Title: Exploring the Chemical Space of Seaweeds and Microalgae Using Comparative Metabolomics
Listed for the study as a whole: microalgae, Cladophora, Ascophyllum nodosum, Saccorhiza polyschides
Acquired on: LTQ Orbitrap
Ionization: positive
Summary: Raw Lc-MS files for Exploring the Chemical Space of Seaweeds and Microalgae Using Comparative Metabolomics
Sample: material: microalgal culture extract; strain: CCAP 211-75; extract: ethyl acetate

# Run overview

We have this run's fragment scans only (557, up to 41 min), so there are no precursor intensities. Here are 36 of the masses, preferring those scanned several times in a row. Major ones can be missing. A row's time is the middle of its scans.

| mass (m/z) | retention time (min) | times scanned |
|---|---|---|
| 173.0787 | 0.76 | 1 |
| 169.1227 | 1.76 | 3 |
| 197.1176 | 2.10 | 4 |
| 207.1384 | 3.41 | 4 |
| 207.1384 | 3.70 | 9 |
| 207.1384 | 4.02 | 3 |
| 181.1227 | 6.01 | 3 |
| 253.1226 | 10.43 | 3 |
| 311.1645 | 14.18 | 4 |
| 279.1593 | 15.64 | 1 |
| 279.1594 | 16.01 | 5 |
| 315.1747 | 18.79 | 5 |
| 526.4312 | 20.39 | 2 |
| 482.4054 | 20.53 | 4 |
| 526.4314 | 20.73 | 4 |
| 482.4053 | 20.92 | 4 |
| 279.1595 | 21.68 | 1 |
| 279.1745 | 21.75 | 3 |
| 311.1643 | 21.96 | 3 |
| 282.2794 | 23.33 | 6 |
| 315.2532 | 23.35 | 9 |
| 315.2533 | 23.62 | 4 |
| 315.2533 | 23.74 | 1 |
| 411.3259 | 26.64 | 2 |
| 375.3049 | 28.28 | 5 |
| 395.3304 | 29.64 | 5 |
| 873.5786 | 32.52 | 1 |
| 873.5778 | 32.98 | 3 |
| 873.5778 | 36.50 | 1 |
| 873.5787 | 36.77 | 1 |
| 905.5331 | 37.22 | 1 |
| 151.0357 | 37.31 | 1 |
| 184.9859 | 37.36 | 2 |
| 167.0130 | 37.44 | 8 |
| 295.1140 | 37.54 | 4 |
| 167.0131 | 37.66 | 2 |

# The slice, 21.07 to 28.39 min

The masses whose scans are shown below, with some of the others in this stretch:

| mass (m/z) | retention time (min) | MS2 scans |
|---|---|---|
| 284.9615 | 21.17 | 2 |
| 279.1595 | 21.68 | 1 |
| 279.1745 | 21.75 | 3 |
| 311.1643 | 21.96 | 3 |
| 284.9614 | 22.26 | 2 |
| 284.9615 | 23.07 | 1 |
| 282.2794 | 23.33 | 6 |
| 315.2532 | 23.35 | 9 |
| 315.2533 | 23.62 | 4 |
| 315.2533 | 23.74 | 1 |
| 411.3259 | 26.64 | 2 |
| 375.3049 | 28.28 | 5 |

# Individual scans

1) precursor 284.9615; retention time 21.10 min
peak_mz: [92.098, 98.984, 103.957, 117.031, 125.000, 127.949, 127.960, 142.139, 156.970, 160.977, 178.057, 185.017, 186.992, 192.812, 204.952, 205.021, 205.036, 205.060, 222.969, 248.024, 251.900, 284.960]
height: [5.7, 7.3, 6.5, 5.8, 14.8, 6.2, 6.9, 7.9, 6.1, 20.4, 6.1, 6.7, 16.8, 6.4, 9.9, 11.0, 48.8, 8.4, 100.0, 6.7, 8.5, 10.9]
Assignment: The ion is C6H13Cl3O4P+. This scan alone may not settle the call.

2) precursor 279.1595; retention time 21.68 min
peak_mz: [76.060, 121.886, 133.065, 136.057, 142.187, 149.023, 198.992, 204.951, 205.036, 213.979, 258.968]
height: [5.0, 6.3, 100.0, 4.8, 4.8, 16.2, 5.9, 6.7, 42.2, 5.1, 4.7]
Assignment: Likely formula C16H22O4 ([M+H]+, ion C16H23O4+).
Annotated peaks: 133.065: C9H9O+; 149.023: C8H5O3+

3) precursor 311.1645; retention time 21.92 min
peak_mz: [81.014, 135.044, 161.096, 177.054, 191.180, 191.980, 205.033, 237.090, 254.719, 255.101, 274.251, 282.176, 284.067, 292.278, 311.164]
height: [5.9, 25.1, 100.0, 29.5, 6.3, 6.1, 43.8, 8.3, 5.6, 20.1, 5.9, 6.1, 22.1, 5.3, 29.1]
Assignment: Likely formula C20H22O3 ([M+H]+, ion C20H23O3+). Likely class: Linear 1,3-diarylpropanoids.
Ranked candidates for C20H22O3 [M+H]+: Avobenzone, COc1ccc(C(=O)CC(=O)c2ccc(C(C)(C)C)cc2)cc1 20%; other 80%
Annotated peaks: 135.044: C8H7O2+; 161.096: C11H13O+; 177.054: C10H9O3+; 237.090: C16H13O2+ (C4H10O lost); 255.101: C16H15O3+ (C4H8 lost); 311.164: precursor

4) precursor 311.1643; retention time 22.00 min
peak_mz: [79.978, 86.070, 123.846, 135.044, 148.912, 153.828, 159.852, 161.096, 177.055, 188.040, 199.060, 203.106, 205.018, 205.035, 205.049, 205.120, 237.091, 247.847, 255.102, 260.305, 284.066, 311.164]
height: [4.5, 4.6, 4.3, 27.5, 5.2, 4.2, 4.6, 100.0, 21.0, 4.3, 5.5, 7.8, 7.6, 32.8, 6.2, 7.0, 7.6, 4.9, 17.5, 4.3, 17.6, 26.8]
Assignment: Tentatively Avobenzone, COc1ccc(C(=O)CC(=O)c2ccc(C(C)(C)C)cc2)cc1 (C20H22O3, [M+H]+). Likely class: Linear 1,3-diarylpropanoids. This scan alone may not settle the call.
Ranked candidates for C20H22O3 [M+H]+: Avobenzone, COc1ccc(C(=O)CC(=O)c2ccc(C(C)(C)C)cc2)cc1 54%; other 46%
Annotated peaks: 135.044: C8H7O2+; 161.096: C11H13O+; 177.055: C10H9O3+; 203.106: C13H15O2+; 237.091: C16H13O2+ (C4H10O lost); 255.102: C16H15O3+ (C4H8 lost); 311.164: precursor

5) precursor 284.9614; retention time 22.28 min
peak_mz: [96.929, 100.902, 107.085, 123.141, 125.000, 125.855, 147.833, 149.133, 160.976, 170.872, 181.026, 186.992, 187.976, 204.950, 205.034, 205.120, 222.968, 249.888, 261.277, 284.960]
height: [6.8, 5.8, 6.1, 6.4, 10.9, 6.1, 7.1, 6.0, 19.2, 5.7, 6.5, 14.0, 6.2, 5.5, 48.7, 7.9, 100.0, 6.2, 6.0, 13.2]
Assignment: Likely Tris(2-chloroethyl) phosphate, O=P(OCCCl)(OCCCl)OCCCl (C6H12Cl3O4P, [M+H]+). This scan alone may not settle the call.
Ranked candidates for C6H12Cl3O4P [M+H]+: Tris(2-chloroethyl) phosphate, O=P(OCCCl)(OCCCl)OCCCl 84%; other 16%

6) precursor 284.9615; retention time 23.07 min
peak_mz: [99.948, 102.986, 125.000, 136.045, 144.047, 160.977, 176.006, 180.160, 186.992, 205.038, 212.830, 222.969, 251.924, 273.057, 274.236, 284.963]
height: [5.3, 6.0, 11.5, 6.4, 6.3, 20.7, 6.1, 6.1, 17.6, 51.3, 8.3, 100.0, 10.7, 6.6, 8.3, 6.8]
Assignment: The ion is C6H13Cl3O4P+. This scan alone may not settle the call.

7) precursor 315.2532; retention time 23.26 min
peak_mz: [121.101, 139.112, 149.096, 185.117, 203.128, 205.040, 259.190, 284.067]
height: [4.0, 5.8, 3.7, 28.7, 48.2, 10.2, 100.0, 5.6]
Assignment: C18H34O4, seen as [M+H]+. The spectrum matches Dibutyl sebacate, CCCCOC(=O)CCCCCCCCC(=O)OCCCC (MSI level 2).
Annotated peaks: 121.101: C9H13+; 139.112: C9H15O+; 149.096: C10H13O+; 185.117: C10H17O3+; 203.128: C10H19O4+; 259.190: C14H27O4+ (*OC(=O)CCCCCCCCC(=O)OCCCC)

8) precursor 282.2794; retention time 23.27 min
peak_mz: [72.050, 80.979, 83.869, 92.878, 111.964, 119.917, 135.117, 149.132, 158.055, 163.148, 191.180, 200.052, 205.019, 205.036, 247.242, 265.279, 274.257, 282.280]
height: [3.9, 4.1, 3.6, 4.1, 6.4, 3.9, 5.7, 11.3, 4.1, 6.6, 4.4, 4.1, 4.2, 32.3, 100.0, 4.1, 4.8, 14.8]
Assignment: The ion is C18H36NO+.
Annotated peaks: 135.117: C10H15+; 149.132: C11H17+; 247.242: C18H31+ (H2O + NH3 lost); 282.280: precursor

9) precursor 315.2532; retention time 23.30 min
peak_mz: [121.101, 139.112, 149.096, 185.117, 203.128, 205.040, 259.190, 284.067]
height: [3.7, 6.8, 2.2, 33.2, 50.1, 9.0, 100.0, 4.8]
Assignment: Putatively Dibutyl sebacate (C18H34O4, [M+H]+): CCCCOC(=O)CCCCCCCCC(=O)OCCCC. Belongs to Lipids and lipid-like molecules / Fatty Acyls.
Annotated peaks: 121.101: C9H13+; 139.112: C9H15O+; 149.096: C10H13O+; 185.117: C10H17O3+; 203.128: C10H19O4+; 259.190: C14H27O4+ (*OC(=O)CCCCCCCCC(=O)OCCCC)

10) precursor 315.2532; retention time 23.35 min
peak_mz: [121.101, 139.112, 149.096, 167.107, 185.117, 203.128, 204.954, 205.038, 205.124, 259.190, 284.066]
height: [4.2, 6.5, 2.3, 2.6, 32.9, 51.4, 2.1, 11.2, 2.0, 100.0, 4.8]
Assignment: Neutral formula C18H34O4 ([M+H]+); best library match Dibutyl sebacate, SMILES CCCCOC(=O)CCCCCCCCC(=O)OCCCC. Compound class: Fatty Acyls.
Annotated peaks: 121.101: C9H13+; 139.112: C9H15O+; 149.096: C10H13O+; 167.107: C10H15O2+; 185.117: C10H17O3+; 203.128: C10H19O4+; 259.190: C14H27O4+ (*OC(=O)CCCCCCCCC(=O)OCCCC)

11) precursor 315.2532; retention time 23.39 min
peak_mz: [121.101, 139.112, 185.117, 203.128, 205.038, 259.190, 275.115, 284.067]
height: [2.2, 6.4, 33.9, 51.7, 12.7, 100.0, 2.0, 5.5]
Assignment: [M+H]+ of Dibutyl sebacate (C18H34O4); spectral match. O=C(CCCCCCCCC(=O)OCCCC)OCCCC.
Annotated peaks: 121.101: C9H13+; 139.112: C9H15O+; 185.117: C10H17O3+; 203.128: C10H19O4+; 259.190: C14H27O4+ (*OC(=O)CCCCCCCCC(=O)OCCCC)

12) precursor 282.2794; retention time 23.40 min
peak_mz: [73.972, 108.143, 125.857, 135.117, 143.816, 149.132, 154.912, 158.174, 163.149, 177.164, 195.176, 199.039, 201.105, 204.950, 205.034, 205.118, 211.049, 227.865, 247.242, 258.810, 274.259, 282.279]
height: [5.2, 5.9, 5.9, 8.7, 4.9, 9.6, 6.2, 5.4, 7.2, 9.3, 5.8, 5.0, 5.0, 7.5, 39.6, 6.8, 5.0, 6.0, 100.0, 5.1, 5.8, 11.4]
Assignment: The ion is C18H36NO+.
Annotated peaks: 135.117: C10H15+; 149.132: C11H17+; 247.242: C18H31+ (H2O + NH3 lost); 282.279: precursor

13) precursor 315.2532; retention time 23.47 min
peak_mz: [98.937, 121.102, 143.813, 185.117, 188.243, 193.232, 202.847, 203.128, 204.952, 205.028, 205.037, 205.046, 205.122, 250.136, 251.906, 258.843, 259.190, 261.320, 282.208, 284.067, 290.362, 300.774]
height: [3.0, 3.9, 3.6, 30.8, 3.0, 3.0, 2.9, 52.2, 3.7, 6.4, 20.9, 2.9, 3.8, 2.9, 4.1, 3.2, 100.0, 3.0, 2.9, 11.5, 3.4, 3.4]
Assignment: [M+H]+ of C18H34O4; a weak lead is Dibutyl sebacate, CCCCOC(=O)CCCCCCCCC(=O)OCCCC or something close to it. Likely class: Fatty Acyls. This scan alone may not settle the call.
Ranked candidates for C18H34O4 [M+H]+: Dibutyl sebacate, CCCCOC(=O)CCCCCCCCC(=O)OCCCC 35%; 10-octoxy-10-oxodecanoic acid, CCCCCCCCOC(=O)CCCCCCCCC(=O)O 3%; other 62%
Annotated peaks: 185.117: C10H17O3+; 203.128: C10H19O4+; 259.190: C14H27O4+ (C4H8 lost)

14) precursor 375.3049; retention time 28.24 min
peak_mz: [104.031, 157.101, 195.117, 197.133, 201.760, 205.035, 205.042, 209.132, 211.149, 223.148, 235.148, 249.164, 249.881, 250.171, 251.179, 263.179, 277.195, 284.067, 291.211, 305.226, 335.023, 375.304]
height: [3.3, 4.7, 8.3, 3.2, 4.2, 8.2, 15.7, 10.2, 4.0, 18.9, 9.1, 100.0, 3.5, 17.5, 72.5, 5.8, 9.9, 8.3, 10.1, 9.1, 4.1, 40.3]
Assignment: The ion is C28H39+.
Annotated peaks: 157.101: C12H13+; 195.117: C15H15+; 209.132: C16H17+; 223.148: C17H19+; 235.148: C18H19+; 249.164: C19H21+; 250.171: C19H22+•; 251.179: C19H23+; 263.179: C20H23+; 277.195: C21H25+ (C7H14 lost); 291.211: C22H27+ (C6H12 lost); 305.226: C23H29+ (C5H10 lost); 375.304: precursor

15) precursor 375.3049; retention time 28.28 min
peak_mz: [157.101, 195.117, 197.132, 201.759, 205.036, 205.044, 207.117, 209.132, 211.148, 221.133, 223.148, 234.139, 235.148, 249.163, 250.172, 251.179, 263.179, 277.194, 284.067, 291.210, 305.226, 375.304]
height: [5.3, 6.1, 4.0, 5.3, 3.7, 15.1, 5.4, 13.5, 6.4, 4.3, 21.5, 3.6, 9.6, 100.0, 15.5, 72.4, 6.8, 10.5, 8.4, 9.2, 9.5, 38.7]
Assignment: The ion is C28H39+.
Annotated peaks: 157.101: C12H13+; 195.117: C15H15+; 197.132: C15H17+; 207.117: C16H15+; 209.132: C16H17+; 211.148: C16H19+; 221.133: C17H17+; 223.148: C17H19+; 235.148: C18H19+; 249.163: C19H21+; 250.172: C19H22+•; 251.179: C19H23+; 263.179: C20H23+; 277.194: C21H25+ (C7H14 lost); 291.210: C22H27+ (C6H12 lost); 305.226: C23H29+ (C5H10 lost); 375.304: precursor

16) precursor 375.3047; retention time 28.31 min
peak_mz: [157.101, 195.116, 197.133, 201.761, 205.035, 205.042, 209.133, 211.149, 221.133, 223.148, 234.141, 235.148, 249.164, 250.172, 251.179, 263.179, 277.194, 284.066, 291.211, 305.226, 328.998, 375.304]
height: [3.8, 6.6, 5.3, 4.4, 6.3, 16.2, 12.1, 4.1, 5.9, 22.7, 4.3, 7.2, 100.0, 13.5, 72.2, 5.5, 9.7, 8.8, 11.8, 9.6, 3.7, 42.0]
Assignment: The ion is C28H39+.
Annotated peaks: 195.116: C15H15+; 197.133: C15H17+; 209.133: C16H17+; 211.149: C16H19+; 221.133: C17H17+; 223.148: C17H19+; 235.148: C18H19+; 249.164: C19H21+; 250.172: C19H22+•; 251.179: C19H23+; 263.179: C20H23+; 277.194: C21H25+ (C7H14 lost); 291.211: C22H27+ (C6H12 lost); 305.226: C23H29+ (C5H10 lost); 375.304: precursor

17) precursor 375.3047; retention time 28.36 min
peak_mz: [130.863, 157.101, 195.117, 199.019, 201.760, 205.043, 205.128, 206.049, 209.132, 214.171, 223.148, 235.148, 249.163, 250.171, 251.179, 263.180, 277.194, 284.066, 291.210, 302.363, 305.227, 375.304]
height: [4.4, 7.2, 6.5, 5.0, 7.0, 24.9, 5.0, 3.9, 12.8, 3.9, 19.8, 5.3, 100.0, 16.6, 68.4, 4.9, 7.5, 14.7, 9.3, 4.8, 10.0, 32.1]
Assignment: The ion is C28H39+.
Annotated peaks: 157.101: C12H13+; 195.117: C15H15+; 209.132: C16H17+; 223.148: C17H19+; 235.148: C18H19+; 249.163: C19H21+; 250.171: C19H22+•; 251.179: C19H23+; 263.180: C20H23+; 277.194: C21H25+ (C7H14 lost); 291.210: C22H27+ (C6H12 lost); 305.227: C23H29+ (C5H10 lost); 375.304: precursor

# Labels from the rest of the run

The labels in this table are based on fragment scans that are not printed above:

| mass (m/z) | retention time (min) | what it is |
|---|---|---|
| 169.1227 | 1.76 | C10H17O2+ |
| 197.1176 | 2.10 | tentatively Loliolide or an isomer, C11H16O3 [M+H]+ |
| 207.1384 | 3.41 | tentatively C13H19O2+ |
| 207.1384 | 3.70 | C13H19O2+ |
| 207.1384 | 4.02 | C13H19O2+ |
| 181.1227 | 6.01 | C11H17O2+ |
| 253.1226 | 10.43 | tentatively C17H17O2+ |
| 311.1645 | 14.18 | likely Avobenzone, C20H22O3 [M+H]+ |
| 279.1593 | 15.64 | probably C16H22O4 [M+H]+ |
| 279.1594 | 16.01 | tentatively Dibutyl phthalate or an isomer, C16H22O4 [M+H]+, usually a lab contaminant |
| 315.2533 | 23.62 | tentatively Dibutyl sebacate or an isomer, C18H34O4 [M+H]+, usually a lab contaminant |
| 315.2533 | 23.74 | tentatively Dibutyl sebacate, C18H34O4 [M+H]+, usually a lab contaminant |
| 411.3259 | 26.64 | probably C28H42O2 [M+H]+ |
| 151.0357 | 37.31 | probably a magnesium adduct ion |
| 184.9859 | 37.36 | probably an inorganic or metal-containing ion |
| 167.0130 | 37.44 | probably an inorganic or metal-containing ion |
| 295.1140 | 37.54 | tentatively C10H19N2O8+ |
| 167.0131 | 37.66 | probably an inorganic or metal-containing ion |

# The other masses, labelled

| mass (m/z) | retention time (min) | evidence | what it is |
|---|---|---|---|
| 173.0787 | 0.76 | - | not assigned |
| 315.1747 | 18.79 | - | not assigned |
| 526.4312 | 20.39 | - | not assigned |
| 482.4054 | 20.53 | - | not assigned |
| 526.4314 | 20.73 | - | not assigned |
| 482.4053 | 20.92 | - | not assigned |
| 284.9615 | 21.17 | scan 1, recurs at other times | probably C6H13Cl3O4P+ (perhaps background, or a peak's tail) |
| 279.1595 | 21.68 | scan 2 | probably C16H22O4 [M+H]+ |
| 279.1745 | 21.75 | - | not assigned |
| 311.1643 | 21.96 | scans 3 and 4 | tentatively Avobenzone, C20H22O3 [M+H]+ |
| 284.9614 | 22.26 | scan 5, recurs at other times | likely Tris(2-chloroethyl) phosphate, C6H12Cl3O4P [M+H]+, usually a lab contaminant (perhaps background, or a peak's tail) |
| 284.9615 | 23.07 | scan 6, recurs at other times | probably C6H13Cl3O4P+ (perhaps background, or a peak's tail) |
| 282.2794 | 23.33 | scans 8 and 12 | C18H36NO+ |
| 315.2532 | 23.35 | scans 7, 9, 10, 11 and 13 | putatively Dibutyl sebacate, C18H34O4 [M+H]+, usually a lab contaminant |
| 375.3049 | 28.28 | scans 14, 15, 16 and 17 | C28H39+ |
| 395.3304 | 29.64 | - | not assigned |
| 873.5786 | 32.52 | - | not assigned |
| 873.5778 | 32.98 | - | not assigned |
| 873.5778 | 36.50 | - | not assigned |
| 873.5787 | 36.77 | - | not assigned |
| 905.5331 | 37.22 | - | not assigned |